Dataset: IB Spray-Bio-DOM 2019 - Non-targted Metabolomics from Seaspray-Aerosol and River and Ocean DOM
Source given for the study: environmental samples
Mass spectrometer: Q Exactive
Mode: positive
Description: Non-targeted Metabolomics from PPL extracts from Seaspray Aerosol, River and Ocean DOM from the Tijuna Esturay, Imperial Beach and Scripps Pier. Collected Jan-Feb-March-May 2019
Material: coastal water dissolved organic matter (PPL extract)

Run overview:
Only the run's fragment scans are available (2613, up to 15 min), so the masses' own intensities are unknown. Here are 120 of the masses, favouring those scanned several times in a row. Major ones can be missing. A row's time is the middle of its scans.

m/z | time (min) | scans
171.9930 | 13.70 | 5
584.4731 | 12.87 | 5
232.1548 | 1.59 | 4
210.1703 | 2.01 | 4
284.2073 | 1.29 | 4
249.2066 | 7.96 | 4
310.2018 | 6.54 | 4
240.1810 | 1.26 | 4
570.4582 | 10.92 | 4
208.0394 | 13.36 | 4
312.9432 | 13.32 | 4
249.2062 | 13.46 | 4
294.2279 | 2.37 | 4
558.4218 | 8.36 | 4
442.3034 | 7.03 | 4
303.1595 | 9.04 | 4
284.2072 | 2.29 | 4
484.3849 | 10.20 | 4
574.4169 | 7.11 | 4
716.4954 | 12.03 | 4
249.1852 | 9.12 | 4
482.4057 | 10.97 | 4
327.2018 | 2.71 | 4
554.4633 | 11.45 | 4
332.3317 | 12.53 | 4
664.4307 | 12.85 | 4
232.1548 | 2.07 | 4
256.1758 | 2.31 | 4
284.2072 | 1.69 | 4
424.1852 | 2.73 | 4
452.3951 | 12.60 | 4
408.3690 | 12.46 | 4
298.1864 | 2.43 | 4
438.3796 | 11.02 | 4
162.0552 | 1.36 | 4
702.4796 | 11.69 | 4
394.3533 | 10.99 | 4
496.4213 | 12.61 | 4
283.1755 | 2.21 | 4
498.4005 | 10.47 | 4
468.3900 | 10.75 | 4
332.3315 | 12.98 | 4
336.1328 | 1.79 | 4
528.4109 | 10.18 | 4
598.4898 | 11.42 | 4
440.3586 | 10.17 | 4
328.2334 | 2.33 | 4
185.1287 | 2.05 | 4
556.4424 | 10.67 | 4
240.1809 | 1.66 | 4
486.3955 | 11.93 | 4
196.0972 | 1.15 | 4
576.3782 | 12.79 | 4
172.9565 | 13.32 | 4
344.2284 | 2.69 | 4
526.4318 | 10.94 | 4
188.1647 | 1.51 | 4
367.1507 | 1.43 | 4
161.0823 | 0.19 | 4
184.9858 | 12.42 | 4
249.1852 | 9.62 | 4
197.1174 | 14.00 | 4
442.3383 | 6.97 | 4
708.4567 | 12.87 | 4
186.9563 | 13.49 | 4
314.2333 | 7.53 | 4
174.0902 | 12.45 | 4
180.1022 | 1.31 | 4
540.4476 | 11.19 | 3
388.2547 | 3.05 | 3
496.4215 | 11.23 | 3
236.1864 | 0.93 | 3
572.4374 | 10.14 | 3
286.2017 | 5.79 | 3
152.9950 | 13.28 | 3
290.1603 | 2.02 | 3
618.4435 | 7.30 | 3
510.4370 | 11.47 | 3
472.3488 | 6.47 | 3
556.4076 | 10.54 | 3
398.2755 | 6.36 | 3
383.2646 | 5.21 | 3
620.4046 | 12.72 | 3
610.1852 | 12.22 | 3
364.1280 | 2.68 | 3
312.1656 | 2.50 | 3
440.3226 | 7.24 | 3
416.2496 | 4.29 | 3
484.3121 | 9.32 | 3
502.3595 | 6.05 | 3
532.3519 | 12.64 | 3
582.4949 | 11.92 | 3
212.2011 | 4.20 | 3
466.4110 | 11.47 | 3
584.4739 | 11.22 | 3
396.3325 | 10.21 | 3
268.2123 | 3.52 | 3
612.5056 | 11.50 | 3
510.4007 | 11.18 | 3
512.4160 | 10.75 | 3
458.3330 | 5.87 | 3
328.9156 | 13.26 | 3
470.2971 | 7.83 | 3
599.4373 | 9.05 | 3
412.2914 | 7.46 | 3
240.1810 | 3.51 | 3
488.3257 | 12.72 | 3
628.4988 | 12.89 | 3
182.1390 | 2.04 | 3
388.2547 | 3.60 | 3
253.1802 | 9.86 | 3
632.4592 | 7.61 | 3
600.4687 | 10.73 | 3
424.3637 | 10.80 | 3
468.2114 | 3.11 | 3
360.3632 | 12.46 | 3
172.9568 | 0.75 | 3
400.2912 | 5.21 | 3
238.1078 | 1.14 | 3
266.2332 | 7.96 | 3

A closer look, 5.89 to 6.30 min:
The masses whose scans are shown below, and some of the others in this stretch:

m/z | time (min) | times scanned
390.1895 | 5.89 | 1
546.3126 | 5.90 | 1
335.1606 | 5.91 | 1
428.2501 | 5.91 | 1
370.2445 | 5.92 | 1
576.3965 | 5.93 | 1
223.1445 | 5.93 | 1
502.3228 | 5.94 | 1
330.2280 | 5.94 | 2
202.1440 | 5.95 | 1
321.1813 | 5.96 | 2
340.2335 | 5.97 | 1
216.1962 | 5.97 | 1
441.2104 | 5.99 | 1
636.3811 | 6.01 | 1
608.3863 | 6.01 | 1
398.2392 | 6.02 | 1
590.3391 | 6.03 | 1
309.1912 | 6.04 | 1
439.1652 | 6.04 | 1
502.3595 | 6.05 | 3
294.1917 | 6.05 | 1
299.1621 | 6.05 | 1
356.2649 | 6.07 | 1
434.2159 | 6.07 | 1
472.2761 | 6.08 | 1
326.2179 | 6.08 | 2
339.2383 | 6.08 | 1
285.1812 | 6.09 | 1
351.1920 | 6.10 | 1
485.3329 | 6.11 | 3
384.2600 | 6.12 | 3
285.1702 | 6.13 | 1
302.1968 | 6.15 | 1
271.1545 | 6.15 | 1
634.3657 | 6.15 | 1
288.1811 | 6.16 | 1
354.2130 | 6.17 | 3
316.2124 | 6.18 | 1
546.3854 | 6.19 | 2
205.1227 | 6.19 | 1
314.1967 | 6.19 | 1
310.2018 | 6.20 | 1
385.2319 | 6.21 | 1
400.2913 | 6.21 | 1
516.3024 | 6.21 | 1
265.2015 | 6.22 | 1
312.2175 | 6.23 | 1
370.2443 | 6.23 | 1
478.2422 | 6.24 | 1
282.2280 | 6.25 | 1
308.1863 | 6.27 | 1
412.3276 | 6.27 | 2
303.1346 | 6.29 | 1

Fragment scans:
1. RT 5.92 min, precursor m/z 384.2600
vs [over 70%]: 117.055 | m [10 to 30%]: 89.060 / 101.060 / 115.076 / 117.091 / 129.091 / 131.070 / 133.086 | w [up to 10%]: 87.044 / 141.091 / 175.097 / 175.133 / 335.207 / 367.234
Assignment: C17H38NO8+; most likely C17H34O8 as [M+NH4]+. No structure assigned. Class: Carboxylic acids and derivatives.
Annotated peaks: 87.044: C4H7O2+; 89.060: C4H9O2+; 101.060: C5H9O2+; 115.076: C6H11O2+; 117.055: C5H9O3+; 117.091: C6H13O2+; 129.091: C7H13O2+; 131.070: C6H11O3+; 141.091: C8H13O2+; 175.097: C8H15O4+; 175.133: C9H19O3+; 335.207: C16H31O7+; 367.234: C17H35O8+

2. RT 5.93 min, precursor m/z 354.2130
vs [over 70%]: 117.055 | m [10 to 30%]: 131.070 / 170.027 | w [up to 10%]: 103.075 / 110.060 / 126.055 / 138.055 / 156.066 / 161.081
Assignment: C15H32NO8+; most likely C15H28O8 as [M+NH4]+. No structure assigned.
Annotated peaks: 103.075: C5H11O2+; 117.055: C5H9O3+; 131.070: C6H11O3+; 156.066: C7H10NO3+; 161.081: C7H13O4+
Chance of each structure for C15H28O8 [M+NH4]+: C=COCCOCCOCCOCCOCCOCC(=O)OC 0.18; not listed 0.82

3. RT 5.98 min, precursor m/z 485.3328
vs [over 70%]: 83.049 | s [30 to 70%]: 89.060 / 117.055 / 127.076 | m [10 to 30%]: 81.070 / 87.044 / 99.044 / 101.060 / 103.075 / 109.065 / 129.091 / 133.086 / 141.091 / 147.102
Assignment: C23H49O10+; most likely C23H48O10 as [M+H]+. No structure assigned.
Annotated peaks: 81.070: C6H9+; 83.049: C5H7O+; 87.044: C4H7O2+; 89.060: C4H9O2+; 99.044: C5H7O2+; 101.060: C5H9O2+; 103.075: C5H11O2+; 109.065: C7H9O+; 117.055: C5H9O3+; 127.076: C7H11O2+; 129.091: C7H13O2+; 141.091: C8H13O2+; 147.102: C7H15O3+

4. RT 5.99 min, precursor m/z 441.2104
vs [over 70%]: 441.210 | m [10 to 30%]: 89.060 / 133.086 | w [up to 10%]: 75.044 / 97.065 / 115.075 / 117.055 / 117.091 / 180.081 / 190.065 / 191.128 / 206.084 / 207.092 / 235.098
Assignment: By mass alone: 117.091 C6H13O2+, 117.055 C5H9O3+, 115.075 C6H11O2+, 97.065 C6H9O+, 89.060 C4H9O2+, 75.044 C3H7O2+.

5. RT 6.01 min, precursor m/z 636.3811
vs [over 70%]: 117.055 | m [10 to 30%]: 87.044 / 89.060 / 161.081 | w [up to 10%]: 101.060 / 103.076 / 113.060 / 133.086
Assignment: Likely COC(=O)COCCOCCOCCOCCOCCOCCOCCOCCOCCOCCOCCOCCO (C27H54O15, [M+NH4]+). Class: Carboxylic acids and derivatives.
Annotated peaks: 87.044: C4H7O2+; 89.060: C4H9O2+ (*CCOCCO); 101.060: C5H9O2+; 103.076: C5H11O2+; 113.060: C6H9O2+; 117.055: C5H9O3+; 161.081: C7H13O4+
Chance of each structure for C27H54O15 [M+NH4]+: COC(=O)COCCOCCOCCOCCOCCOCCOCCOCCOCCOCCOCCOCCO 0.71; O=C(O)CCOCCOCCOCCOCCOCCOCCOCCOCCOCCOCCOCCOCCO 0.06; not listed 0.23

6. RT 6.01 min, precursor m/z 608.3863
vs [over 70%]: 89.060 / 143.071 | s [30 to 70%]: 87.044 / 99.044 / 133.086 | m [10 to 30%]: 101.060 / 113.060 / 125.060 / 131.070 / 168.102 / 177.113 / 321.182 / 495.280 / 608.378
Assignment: C26H58NO14+; most likely C26H54O14 as [M+NH4]+. No structure assigned.
Annotated peaks: 87.044: C4H7O2+; 89.060: C4H9O2+; 99.044: C5H7O2+; 101.060: C5H9O2+; 113.060: C6H9O2+; 125.060: C7H9O2+; 131.070: C6H11O3+; 143.071: C7H11O3+; 168.102: C9H14NO2+; 177.113: C8H17O4+; 495.280: C23H43O11+
Chance of each structure for C26H54O14 [M+NH4]+: HO-PEG13-OH, OCCOCCOCCOCCOCCOCCOCCOCCOCCOCCOCCOCCOCCO 0.17; not listed 0.83

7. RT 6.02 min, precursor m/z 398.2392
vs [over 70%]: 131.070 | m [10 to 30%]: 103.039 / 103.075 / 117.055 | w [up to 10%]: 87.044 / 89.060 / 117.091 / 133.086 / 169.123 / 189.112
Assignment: C17H36NO9+; most likely C17H32O9 as [M+NH4]+. No structure assigned. Class: Carboxylic acids and derivatives.
Annotated peaks: 87.044: C4H7O2+; 89.060: C4H9O2+; 103.039: C4H7O3+; 103.075: C5H11O2+; 117.055: C5H9O3+; 117.091: C6H13O2+; 131.070: C6H11O3+; 169.123: C10H17O2+; 189.112: C9H17O4+

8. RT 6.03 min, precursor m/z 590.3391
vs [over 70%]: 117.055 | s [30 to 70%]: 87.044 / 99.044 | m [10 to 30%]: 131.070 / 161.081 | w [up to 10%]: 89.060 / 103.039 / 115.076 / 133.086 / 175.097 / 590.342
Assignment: C25H52NO14+; most likely C25H48O14 as [M+NH4]+. No structure assigned. Class: Carboxylic acids and derivatives.
Annotated peaks: 87.044: C4H7O2+; 89.060: C4H9O2+; 99.044: C5H7O2+; 103.039: C4H7O3+; 115.076: C6H11O2+; 117.055: C5H9O3+; 131.070: C6H11O3+; 161.081: C7H13O4+; 175.097: C8H15O4+; 590.342: C25H52NO14+ precursor
Chance of each structure for C25H48O14 [M+NH4]+: COC(=O)CCOCCOCCOCCOCCOCCOCCOCCOCCOCCOCCC(=O)O 0.26; CC(=O)OCCOCCOCCOCCOCCOCCOCCOCCOCCOCCOCCC(=O)O 0.05; COC(=O)CCOCCOCCOCCOCCOCCOCCOCCOCCOCCOCC(=O)OC 0.03; not listed 0.66

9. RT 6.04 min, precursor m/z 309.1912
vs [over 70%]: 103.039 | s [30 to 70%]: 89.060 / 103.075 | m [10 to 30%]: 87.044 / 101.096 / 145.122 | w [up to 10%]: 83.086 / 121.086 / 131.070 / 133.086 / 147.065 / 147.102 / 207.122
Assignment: C14H29O7+; most likely C14H28O7 as [M+H]+. No structure assigned.
Annotated peaks: 83.086: C6H11+; 87.044: C4H7O2+; 89.060: C4H9O2+; 101.096: C6H13O+; 103.039: C4H7O3+; 103.075: C5H11O2+; 121.086: C5H13O3+; 131.070: C6H11O3+; 145.122: C8H17O2+; 147.065: C6H11O4+; 147.102: C7H15O3+; 207.122: C9H19O5+

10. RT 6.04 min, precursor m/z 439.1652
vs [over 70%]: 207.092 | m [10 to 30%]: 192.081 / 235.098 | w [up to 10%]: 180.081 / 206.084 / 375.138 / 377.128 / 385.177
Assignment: Tentatively CC(O)CCc1nc(Cl)c(CO)n1Cc1ccc(-c2ccccc2-c2nn[nH]n2)cc1 or a related isomer (C22H23ClN6O2, [M+H]+).
Annotated peaks: 180.081: C13H10N+; 192.081: C14H10N+; 207.092: C14H11N2+; 235.098: C14H11N4+; 377.128: C20H18ClN6+; 385.177: C22H21N6O+
Chance of each structure for C22H23ClN6O2 [M+H]+: CC(O)CCc1nc(Cl)c(CO)n1Cc1ccc(-c2ccccc2-c2nn[nH]n2)cc1 0.32; CCCC(O)c1nc(Cl)c(CO)n1Cc1ccc(-c2ccccc2-c2nn[nH]n2)cc1 0.06; not listed 0.62

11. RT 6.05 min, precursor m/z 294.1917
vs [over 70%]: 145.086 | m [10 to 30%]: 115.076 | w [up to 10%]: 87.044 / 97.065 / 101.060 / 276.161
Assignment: C13H28NO6+; most likely C13H24O6 as [M+NH4]+. No structure assigned.
Annotated peaks: 87.044: C4H7O2+; 97.065: C6H9O+; 101.060: C5H9O2+; 115.076: C6H11O2+; 145.086: C7H13O3+

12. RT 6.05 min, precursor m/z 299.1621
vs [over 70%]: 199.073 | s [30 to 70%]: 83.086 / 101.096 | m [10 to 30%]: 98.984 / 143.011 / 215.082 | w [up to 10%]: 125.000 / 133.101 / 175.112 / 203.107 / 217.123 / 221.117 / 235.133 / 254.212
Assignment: [M+H]+ of C12H27O6P; best candidate, uncertain: Bis(2-butoxyethyl) hydrogen phosphate, CCCCOCCOP(=O)(O)OCCOCCCC. Class: Organic phosphoric acids and derivatives.
Annotated peaks: 83.086: C6H11+; 98.984: H4O4P+; 101.096: C6H13O+; 125.000: C2H6O4P+; 143.011: C2H8O5P+; 199.073: C6H16O5P+
Chance of each structure for C12H27O6P [M+H]+: Bis(2-butoxyethyl) hydrogen phosphate, CCCCOCCOP(=O)(O)OCCOCCCC 0.61; not listed 0.39

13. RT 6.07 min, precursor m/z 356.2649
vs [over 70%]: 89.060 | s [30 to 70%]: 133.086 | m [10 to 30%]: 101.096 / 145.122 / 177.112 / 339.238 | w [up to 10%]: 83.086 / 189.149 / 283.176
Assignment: Likely CCCCOCCOCCOCCOCCOCCOCCO (C16H34O7, [M+NH4]+). Class: Organooxygen compounds.
Annotated peaks: 83.086: C6H11+; 89.060: C4H9O2+ (*CCOCCO); 101.096: C6H13O+ (*CCOCCCC); 145.122: C8H17O2+ (*CCOCCOCCCC); 177.112: C8H17O4+ (*CCOCCOCCOCCO); 189.149: C10H21O3+ (*CCOCCOCCOCCCC); 283.176: C12H27O7+ (*OCCOCCOCCOCCOCCOCCO); 339.238: C16H35O7+
Chance of each structure for C16H34O7 [M+NH4]+: CCCCOCCOCCOCCOCCOCCOCCO 0.70; CC(C)COCCOCCOCCOCCOCCOCCO 0.03; not listed 0.27

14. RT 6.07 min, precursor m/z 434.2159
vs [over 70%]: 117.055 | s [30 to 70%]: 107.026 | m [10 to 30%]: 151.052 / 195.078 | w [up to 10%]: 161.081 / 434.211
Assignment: [M+NH4]+ of C17H33ClO9; best candidate, uncertain: COC(=O)COCCOCCOCCOCCOCCOCCOCCCl. Class: Carboxylic acids and derivatives.
Annotated peaks: 107.026: C4H8ClO+; 117.055: C5H9O3+; 151.052: C6H12ClO2+; 161.081: C7H13O4+; 195.078: C8H16ClO3+; 434.211: C17H37ClNO9+ precursor
Chance of each structure for C17H33ClO9 [M+NH4]+: COC(=O)COCCOCCOCCOCCOCCOCCOCCCl 0.65; O=C(O)CCOCCOCCOCCOCCOCCOCCOCCCl 0.04; not listed 0.31

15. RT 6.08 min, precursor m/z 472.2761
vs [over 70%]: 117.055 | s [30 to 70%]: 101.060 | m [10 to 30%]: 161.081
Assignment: C20H42NO11+; most likely C20H38O11 as [M+NH4]+. No structure assigned.
Annotated peaks: 101.060: C5H9O2+; 117.055: C5H9O3+; 161.081: C7H13O4+
Chance of each structure for C20H38O11 [M+NH4]+: CCOC(=O)CCOCCOCCOCCOCCOCCOCCOCC(=O)OC 0.12; COC(=O)COCCOCCOCCOCCOCCOCCOCCOCC(C)=O (in silico) 0.05; COC(=O)CCCOCCOCCOCCOCCOCCOCCOCC(=O)OC (in silico) 0.03; not listed 0.80

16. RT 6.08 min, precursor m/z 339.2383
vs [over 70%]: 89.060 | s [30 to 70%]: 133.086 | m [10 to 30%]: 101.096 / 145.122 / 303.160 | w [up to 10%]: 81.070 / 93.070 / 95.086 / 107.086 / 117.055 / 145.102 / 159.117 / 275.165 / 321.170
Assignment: Elutes with scan 13, and the two masses fit one molecule, C16H34O7, as [M+NH4]+ there and [M+H]+ here. So this ion is probably C16H35O7+.
Annotated peaks: 81.070: C6H9+; 89.060: C4H9O2+; 93.070: C7H9+; 95.086: C7H11+; 101.096: C6H13O+; 107.086: C8H11+; 117.055: C5H9O3+; 145.102: C11H13+; 145.122: C8H17O2+; 159.117: C12H15+
Chance of each structure for C16H34O7 [M+H]+: CCCCOCCOCCOCCOCCOCCOCCO 0.18; not listed 0.82

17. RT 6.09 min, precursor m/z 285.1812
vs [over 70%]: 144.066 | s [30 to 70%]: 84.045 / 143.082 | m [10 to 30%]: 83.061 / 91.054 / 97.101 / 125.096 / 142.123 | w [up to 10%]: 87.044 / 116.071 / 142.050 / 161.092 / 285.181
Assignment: C14H25N2O4+; most likely C14H24N2O4 as [M+H]+. No structure assigned. Class: Carboxylic acids and derivatives.
Annotated peaks: 83.061: C4H7N2+; 84.045: C4H6NO+; 87.044: C4H7O2+; 91.054: C7H7+; 97.101: C7H13+; 116.071: C5H10NO2+; 125.096: C8H13O+; 142.050: C6H8NO3+; 142.123: C8H16NO+; 143.082: C6H11N2O2+; 144.066: C6H10NO3+; 161.092: C6H13N2O3+; 285.181: C14H25N2O4+ precursor
Chance of each structure: CCCCCC=CC(=O)NC(CCC(N)=O)C(=O)OC as [M+H]+ (in silico) 0.15; CCCCCC(O)CC(=O)NC(CCC(N)=O)C(=O)OC as [M+H-H2O]+ (in silico) 0.05; not listed 0.80

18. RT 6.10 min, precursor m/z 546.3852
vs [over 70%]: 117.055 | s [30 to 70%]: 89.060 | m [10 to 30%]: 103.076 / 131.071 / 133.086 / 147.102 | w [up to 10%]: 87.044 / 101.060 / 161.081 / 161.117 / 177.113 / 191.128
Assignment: C25H56NO11+; most likely C25H52O11 as [M+NH4]+. No structure assigned. Class: Organooxygen compounds.
Annotated peaks: 87.044: C4H7O2+; 89.060: C4H9O2+; 101.060: C5H9O2+; 103.076: C5H11O2+; 117.055: C5H9O3+; 131.071: C6H11O3+; 147.102: C7H15O3+; 161.081: C7H13O4+; 161.117: C8H17O3+; 177.113: C8H17O4+; 191.128: C9H19O4+

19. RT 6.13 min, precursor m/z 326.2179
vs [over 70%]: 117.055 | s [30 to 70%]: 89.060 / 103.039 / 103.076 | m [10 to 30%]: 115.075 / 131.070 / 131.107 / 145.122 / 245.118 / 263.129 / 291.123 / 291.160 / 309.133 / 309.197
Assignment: Elutes with scan 9, and the two masses fit one molecule, C14H28O7, as [M+H]+ there and [M+NH4]+ here. That would make the ion C14H32NO7+.
Annotated peaks: 89.060: C4H9O2+; 103.039: C4H7O3+; 103.076: C5H11O2+; 115.075: C6H11O2+; 117.055: C5H9O3+; 131.070: C6H11O3+; 131.107: C7H15O2+; 145.122: C8H17O2+
Chance of each structure for C14H28O7 [M+NH4]+: 2-[2-[2-[2-(2-butoxyethoxy)ethoxy]ethoxy]ethoxy]acetic acid, CCCCOCCOCCOCCOCCOCC(=O)O 0.20; not listed 0.80

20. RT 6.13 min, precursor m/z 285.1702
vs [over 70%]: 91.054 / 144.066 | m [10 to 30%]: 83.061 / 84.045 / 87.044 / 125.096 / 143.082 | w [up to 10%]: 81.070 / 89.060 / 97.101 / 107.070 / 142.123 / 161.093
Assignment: C15H25O5+; most likely C15H24O5 as [M+H]+. No structure assigned. Much of the strong signal is not assigned to this ion.

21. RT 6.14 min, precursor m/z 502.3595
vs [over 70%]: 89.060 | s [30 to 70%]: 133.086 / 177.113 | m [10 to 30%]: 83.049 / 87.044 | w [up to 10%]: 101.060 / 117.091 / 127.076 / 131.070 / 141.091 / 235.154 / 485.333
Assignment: Elutes with scan 3, and together they fit one molecule, C23H48O10, as [M+H]+ there and [M+NH4]+ here. The ion is then C23H52NO10+.
Annotated peaks: 83.049: C5H7O+; 87.044: C4H7O2+; 89.060: C4H9O2+; 101.060: C5H9O2+; 117.091: C6H13O2+; 127.076: C7H11O2+; 131.070: C6H11O3+; 141.091: C8H13O2+; 177.113: C8H17O4+; 235.154: C11H23O5+; 485.333: C23H49O10+
Chance of each structure for C23H48O10 [M+NH4]+: CC(CO)OCC(C)OCC(C)OCC(C)OCC(C)OCCOCCOCCOCCO (in silico) 0.09; CC(O)COC(C)COC(C)COC(C)COC(C)COCCOCCOCCOCCO (in silico) 0.08; not listed 0.83

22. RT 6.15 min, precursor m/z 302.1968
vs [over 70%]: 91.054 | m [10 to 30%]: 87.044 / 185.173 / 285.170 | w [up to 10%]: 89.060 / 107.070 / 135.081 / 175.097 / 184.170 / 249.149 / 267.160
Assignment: Appears at about the same time as scan 20, and together they fit one molecule, C15H24O5, as [M+H]+ there and [M+NH4]+ here. That would make the ion C15H28NO5+.
Annotated peaks: 87.044: C4H7O2+; 89.060: C4H9O2+; 91.054: C7H7+; 107.070: C4H11O3+; 135.081: C9H11O+; 175.097: C8H15O4+; 184.170: C11H22NO+; 249.149: C15H21O3+; 267.160: C15H23O4+; 285.170: C15H25O5+

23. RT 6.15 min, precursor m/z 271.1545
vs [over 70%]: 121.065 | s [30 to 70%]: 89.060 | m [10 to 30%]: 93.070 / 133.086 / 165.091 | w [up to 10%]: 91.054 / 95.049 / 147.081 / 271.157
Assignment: Likely 2-[2-[2-(2-phenoxyethoxy)ethoxy]ethoxy]ethanol, OCCOCCOCCOCCOc1ccccc1 (C14H22O5, [M+H]+). Class: Phenol ethers.
Annotated peaks: 89.060: C4H9O2+ (*CCOCCO); 91.054: C7H7+; 93.070: C7H9+; 95.049: C6H7O+ (*Oc1ccccc1); 121.065: C8H9O+ (*CCOc1ccccc1); 147.081: C10H11O+; 165.091: C10H13O2+ (*CCOCCOc1ccccc1); 271.157: C14H23O5+ precursor
Chance of each structure for C14H22O5 [M+H]+: 2-[2-[2-(2-phenoxyethoxy)ethoxy]ethoxy]ethanol, OCCOCCOCCOCCOc1ccccc1 0.77; not listed 0.23

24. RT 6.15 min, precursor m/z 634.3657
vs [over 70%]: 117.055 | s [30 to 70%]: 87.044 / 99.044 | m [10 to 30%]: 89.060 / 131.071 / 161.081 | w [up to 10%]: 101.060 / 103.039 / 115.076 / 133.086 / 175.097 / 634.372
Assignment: C27H56NO15+; most likely C27H52O15 as [M+NH4]+. No structure assigned. Class: Carboxylic acids and derivatives.
Annotated peaks: 87.044: C4H7O2+; 89.060: C4H9O2+; 99.044: C5H7O2+; 101.060: C5H9O2+; 103.039: C4H7O3+; 115.076: C6H11O2+; 117.055: C5H9O3+; 131.071: C6H11O3+; 161.081: C7H13O4+; 175.097: C8H15O4+; 634.372: C27H56NO15+ precursor
Chance of each structure for C27H52O15 [M+NH4]+: COC(=O)CCOCCOCCOCCOCCOCCOCCOCCOCCOCCOCCOCCC(=O)O 0.23; COC(=O)CCOCCOCCOCCOCCOCCOCCOCCOCCOCCOCCOCC(=O)OC 0.20; CC(=O)OCCOCCOCCOCCOCCOCCOCCOCCOCCOCCOCCOCCC(=O)O 0.06; not listed 0.51

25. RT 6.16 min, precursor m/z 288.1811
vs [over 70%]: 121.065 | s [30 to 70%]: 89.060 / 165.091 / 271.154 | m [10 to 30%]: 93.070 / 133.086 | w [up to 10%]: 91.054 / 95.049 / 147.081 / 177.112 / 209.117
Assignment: Elutes with scan 23, and together they fit one molecule, C14H22O5, as [M+H]+ there and [M+NH4]+ here. So this ion is probably C14H26NO5+.
Annotated peaks: 89.060: C4H9O2+; 91.054: C7H7+; 93.070: C7H9+; 95.049: C6H7O+; 121.065: C8H9O+; 147.081: C10H11O+; 177.112: C8H17O4+; 209.117: C12H17O3+; 271.154: C14H23O5+

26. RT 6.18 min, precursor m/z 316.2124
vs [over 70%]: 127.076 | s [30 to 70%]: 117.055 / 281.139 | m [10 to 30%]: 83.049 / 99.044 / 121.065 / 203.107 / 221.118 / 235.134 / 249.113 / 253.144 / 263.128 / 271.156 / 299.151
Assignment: C16H30NO5+; most likely C16H26O5 as [M+NH4]+. No structure assigned.
Annotated peaks: 83.049: C5H7O+; 99.044: C5H7O2+; 117.055: C5H9O3+; 121.065: C8H9O+; 127.076: C7H11O2+; 203.107: C13H15O2+; 221.118: C13H17O3+; 235.134: C14H19O3+; 253.144: C14H21O4+

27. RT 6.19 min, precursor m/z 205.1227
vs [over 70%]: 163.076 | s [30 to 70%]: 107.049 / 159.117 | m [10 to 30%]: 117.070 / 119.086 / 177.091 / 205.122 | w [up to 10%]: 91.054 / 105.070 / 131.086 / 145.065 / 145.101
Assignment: 2-Hydroxyibuprofen, CC(C(=O)O)c1ccc(CC(C)(C)O)cc1; C13H18O3, [M+H-H2O]+. No standard was run. Class: Phenylpropanoic acids.
Annotated peaks: 91.054: C7H7+ benzyl/tropylium; 105.070: C8H9+; 107.049: C7H7O+; 117.070: C9H9+; 119.086: C9H11+; 131.086: C10H11+; 145.065: C10H9O+; 145.101: C11H13+; 159.117: C12H15+; 163.076: C10H11O2+; 177.091: C11H13O2+; 205.122: C13H17O2+ precursor
Chance of each structure for C13H18O3 [M+H-H2O]+: 2-Hydroxyibuprofen, CC(C(=O)O)c1ccc(CC(C)(C)O)cc1 0.92; 1-Hydroxyibuprofen, CC(C(=O)O)c1ccc(C(O)C(C)C)cc1 0.03; not listed 0.05

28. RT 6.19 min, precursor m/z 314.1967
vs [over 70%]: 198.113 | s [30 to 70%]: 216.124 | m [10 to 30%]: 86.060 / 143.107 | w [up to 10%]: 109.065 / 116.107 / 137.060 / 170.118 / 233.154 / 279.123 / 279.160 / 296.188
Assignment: Composition C16H28NO5+; not identified further.
Annotated peaks: 86.060: C4H8NO+; 109.065: C7H9O+; 116.107: C6H14NO+; 137.060: C8H9O2+; 143.107: C8H15O2+; 170.118: C9H16NO2+; 198.113: C10H16NO3+; 216.124: C10H18NO4+; 233.154: C15H21O2+; 279.160: C16H23O4+

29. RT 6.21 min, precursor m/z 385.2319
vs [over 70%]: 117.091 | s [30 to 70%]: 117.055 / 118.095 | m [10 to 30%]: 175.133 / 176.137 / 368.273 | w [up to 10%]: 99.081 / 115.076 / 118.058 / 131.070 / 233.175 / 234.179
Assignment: By mass alone: 131.070 C6H11O3+, 117.091 C6H13O2+, 117.055 C5H9O3+, 115.076 C6H11O2+.

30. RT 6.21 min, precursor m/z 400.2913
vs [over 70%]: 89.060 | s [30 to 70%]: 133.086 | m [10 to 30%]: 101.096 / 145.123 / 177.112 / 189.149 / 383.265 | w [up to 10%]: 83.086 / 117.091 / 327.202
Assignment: Likely CCCCOCCOCCOCCOCCOCCOCCOCCO (C18H38O8, [M+NH4]+). Class: Organooxygen compounds.
Annotated peaks: 83.086: C6H11+; 89.060: C4H9O2+ (*CCOCCO); 101.096: C6H13O+ (*CCOCCCC); 117.091: C6H13O2+ (*OCCOCCCC); 145.123: C8H17O2+ (*CCOCCOCCCC); 177.112: C8H17O4+ (*CCOCCOCCOCCO); 189.149: C10H21O3+ (*CCOCCOCCOCCCC); 327.202: C14H31O8+ (*OCCOCCOCCOCCOCCOCCOCCO); 383.265: C18H39O8+
Chance of each structure for C18H38O8 [M+NH4]+: CCCCOCCOCCOCCOCCOCCOCCOCCO 0.72; not listed 0.28

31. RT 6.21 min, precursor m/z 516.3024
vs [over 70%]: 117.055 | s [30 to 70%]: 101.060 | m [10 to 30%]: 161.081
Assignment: C22H46NO12+; most likely C22H42O12 as [M+NH4]+. No structure assigned. Class: Carboxylic acids and derivatives.
Annotated peaks: 101.060: C5H9O2+; 117.055: C5H9O3+; 161.081: C7H13O4+
Chance of each structure for C22H42O12 [M+NH4]+: CCOC(=O)CCOCCOCCOCCOCCOCCOCCOCCOCC(=O)OC 0.06; COC(=O)COCCOCCOCCOCCOCCOCCOCCOCCOCC(C)=O (in silico) 0.05; COC(=O)CCCOCCOCCOCCOCCOCCOCCOCCOCC(=O)OC (in silico) 0.03; not listed 0.86

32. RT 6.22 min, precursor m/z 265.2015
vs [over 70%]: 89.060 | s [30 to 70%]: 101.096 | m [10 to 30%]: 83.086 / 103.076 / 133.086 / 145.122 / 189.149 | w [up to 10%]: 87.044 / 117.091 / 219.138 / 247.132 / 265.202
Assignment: Composition C13H29O5+; not identified further. Class: Organooxygen compounds.
Annotated peaks: 83.086: C6H11+; 87.044: C4H7O2+; 89.060: C4H9O2+; 101.096: C6H13O+; 103.076: C5H11O2+; 117.091: C6H13O2+; 145.122: C8H17O2+; 189.149: C10H21O3+; 265.202: C13H29O5+ precursor

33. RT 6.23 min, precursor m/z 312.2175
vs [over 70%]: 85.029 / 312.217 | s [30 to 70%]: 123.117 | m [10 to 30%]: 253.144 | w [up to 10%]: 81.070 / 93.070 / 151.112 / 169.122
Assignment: Lipid: CAR 10:2 (C17H29NO4, [M+H]+). Double-bond position and branching are not determined.
Annotated peaks: 81.070: C6H9+; 85.029: C4H5O2+; 93.070: C7H9+; 123.117: C9H15+; 151.112: C10H15O+; 169.122: C10H17O2+; 253.144: C14H21O4+; 312.217: C17H30NO4+ precursor

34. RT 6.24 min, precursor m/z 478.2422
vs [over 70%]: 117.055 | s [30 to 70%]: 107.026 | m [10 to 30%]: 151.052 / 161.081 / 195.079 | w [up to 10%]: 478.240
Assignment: [M+NH4]+ of C19H37ClO10; best candidate, uncertain: COC(=O)COCCOCCOCCOCCOCCOCCOCCOCCCl.
Annotated peaks: 107.026: C4H8ClO+; 117.055: C5H9O3+; 151.052: C6H12ClO2+; 161.081: C7H13O4+; 195.079: C8H16ClO3+; 478.240: C19H41ClNO10+ precursor
Chance of each structure for C19H37ClO10 [M+NH4]+: COC(=O)COCCOCCOCCOCCOCCOCCOCCOCCCl 0.65; not listed 0.35

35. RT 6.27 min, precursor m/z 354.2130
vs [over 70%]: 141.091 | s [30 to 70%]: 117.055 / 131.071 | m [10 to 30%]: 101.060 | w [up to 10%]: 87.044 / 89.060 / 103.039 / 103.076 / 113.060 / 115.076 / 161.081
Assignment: C15H32NO8+; most likely C15H28O8 as [M+NH4]+. No structure assigned. This scan alone may not settle the call.
Annotated peaks: 87.044: C4H7O2+; 89.060: C4H9O2+; 101.060: C5H9O2+; 103.039: C4H7O3+; 103.076: C5H11O2+; 113.060: C6H9O2+; 115.076: C6H11O2+; 117.055: C5H9O3+; 131.071: C6H11O3+; 141.091: C8H13O2+; 161.081: C7H13O4+

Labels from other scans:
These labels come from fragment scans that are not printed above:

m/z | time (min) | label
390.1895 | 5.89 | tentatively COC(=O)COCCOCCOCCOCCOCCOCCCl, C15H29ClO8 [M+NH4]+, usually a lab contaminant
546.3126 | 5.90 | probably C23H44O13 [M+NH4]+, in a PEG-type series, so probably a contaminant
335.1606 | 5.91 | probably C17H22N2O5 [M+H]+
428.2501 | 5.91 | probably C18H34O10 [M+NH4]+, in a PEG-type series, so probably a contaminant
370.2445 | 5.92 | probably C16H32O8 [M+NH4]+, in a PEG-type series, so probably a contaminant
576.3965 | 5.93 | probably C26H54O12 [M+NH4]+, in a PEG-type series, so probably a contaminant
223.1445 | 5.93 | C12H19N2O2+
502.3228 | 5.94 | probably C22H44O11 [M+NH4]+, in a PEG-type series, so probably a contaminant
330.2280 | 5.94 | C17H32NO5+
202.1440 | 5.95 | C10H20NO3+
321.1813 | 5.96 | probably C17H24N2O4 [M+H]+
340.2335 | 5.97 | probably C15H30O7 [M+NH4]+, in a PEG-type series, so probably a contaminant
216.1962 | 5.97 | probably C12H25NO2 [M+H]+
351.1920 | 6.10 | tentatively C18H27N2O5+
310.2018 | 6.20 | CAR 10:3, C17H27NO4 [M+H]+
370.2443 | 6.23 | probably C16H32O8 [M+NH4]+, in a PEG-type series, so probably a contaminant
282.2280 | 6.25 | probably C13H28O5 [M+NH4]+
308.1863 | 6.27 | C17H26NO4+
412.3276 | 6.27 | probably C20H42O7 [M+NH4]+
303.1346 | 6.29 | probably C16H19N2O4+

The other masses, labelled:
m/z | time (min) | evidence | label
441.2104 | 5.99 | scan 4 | unknown
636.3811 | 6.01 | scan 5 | likely COC(=O)COCCOCCOCCOCCOCCOCCOCCOCCOCCOCCOCCOCCO, C27H54O15 [M+NH4]+, usually a lab contaminant
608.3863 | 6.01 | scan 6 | probably C26H54O14 [M+NH4]+
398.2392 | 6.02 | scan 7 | probably C17H32O9 [M+NH4]+
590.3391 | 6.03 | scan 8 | probably C25H48O14 [M+NH4]+, in a PEG-type series, so probably a contaminant
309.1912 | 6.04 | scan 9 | probably C14H28O7 [M+H]+
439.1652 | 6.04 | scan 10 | tentatively CC(O)CCc1nc(Cl)c(CO)n1Cc1ccc(-c2ccccc2-c2nn[nH]n2)cc1 or an isomer, C22H23ClN6O2 [M+H]+
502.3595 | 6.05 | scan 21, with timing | probably [M+NH4]+ of the molecule that gives 485.3329 (C23H48O10)
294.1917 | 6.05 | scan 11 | probably C13H24O6 [M+NH4]+
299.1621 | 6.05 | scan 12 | tentatively Bis(2-butoxyethyl) hydrogen phosphate, C12H27O6P [M+H]+, usually a lab contaminant
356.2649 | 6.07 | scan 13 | likely CCCCOCCOCCOCCOCCOCCOCCO, C16H34O7 [M+NH4]+, usually a lab contaminant
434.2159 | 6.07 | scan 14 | tentatively COC(=O)COCCOCCOCCOCCOCCOCCOCCCl, C17H33ClO9 [M+NH4]+, usually a lab contaminant
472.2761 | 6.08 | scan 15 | probably C20H38O11 [M+NH4]+, in a PEG-type series, so probably a contaminant
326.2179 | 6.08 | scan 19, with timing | probably [M+NH4]+ of the molecule that gives 309.1912 (C14H28O7)
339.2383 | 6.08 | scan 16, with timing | probably [M+H]+ of the molecule that gives 356.2649 (likely CCCCOCCOCCOCCOCCOCCOCCO), usually a lab contaminant
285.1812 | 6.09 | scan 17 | probably C14H24N2O4 [M+H]+
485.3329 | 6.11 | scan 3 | probably C23H48O10 [M+H]+
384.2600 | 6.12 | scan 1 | probably C17H34O8 [M+NH4]+, in a PEG-type series, so probably a contaminant
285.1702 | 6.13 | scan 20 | probably C15H24O5 [M+H]+ (the spectrum may be mixed)
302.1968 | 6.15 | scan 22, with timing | probably [M+NH4]+ of the molecule that gives 285.1702 (C15H24O5)
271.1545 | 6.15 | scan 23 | likely 2-[2-[2-(2-phenoxyethoxy)ethoxy]ethoxy]ethanol, C14H22O5 [M+H]+, usually a lab contaminant
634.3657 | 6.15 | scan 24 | probably C27H52O15 [M+NH4]+, in a PEG-type series, so probably a contaminant
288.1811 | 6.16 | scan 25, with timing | probably [M+NH4]+ of the molecule that gives 271.1545 (C14H22O5), usually a lab contaminant
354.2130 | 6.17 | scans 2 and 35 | probably C15H28O8 [M+NH4]+
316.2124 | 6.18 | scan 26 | probably C16H26O5 [M+NH4]+, in a PEG-type series, so probably a contaminant
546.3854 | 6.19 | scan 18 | probably C25H52O11 [M+NH4]+, in a PEG-type series, so probably a contaminant
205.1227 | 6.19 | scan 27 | 2-Hydroxyibuprofen, C13H18O3 [M+H-H2O]+
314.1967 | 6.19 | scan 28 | C16H28NO5+
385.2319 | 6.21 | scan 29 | unknown
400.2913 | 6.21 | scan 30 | likely CCCCOCCOCCOCCOCCOCCOCCOCCO, C18H38O8 [M+NH4]+, usually a lab contaminant
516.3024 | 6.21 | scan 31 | probably C22H42O12 [M+NH4]+, in a PEG-type series, so probably a contaminant
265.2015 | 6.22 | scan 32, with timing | probably [M+H]+ of the molecule that gives 282.2280 (C13H28O5)
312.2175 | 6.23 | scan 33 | CAR 10:2, C17H29NO4 [M+H]+
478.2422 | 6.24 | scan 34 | tentatively COC(=O)COCCOCCOCCOCCOCCOCCOCCOCCCl, C19H37ClO10 [M+NH4]+, usually a lab contaminant

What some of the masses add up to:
- At 6.04 min, 2 masses probably come from one molecule, C14H28O7: 309.1912 [M+H]+ and 326.2179 [M+NH4]+.
- At 6.07 min, 2 masses probably come from one molecule, likely CCCCOCCOCCOCCOCCOCCOCCO (C16H34O7), usually a lab contaminant: 356.2649 [M+NH4]+ and 339.2383 [M+H]+.
- At 6.11 min, 2 masses probably come from one molecule, C23H48O10: 485.3329 [M+H]+ and 502.3595 [M+NH4]+.
- At 6.13 min, 2 masses probably come from one molecule, C15H24O5: 285.1702 [M+H]+ and 302.1968 [M+NH4]+.
- At 6.15 min, 2 masses probably come from one molecule, likely 2-[2-[2-(2-phenoxyethoxy)ethoxy]ethoxy]ethanol (C14H22O5), usually a lab contaminant: 271.1545 [M+H]+ and 288.1811 [M+NH4]+.
- At 6.25 min, 2 masses probably come from one molecule, C13H28O5: 282.2280 [M+NH4]+ and 265.2015 [M+H]+.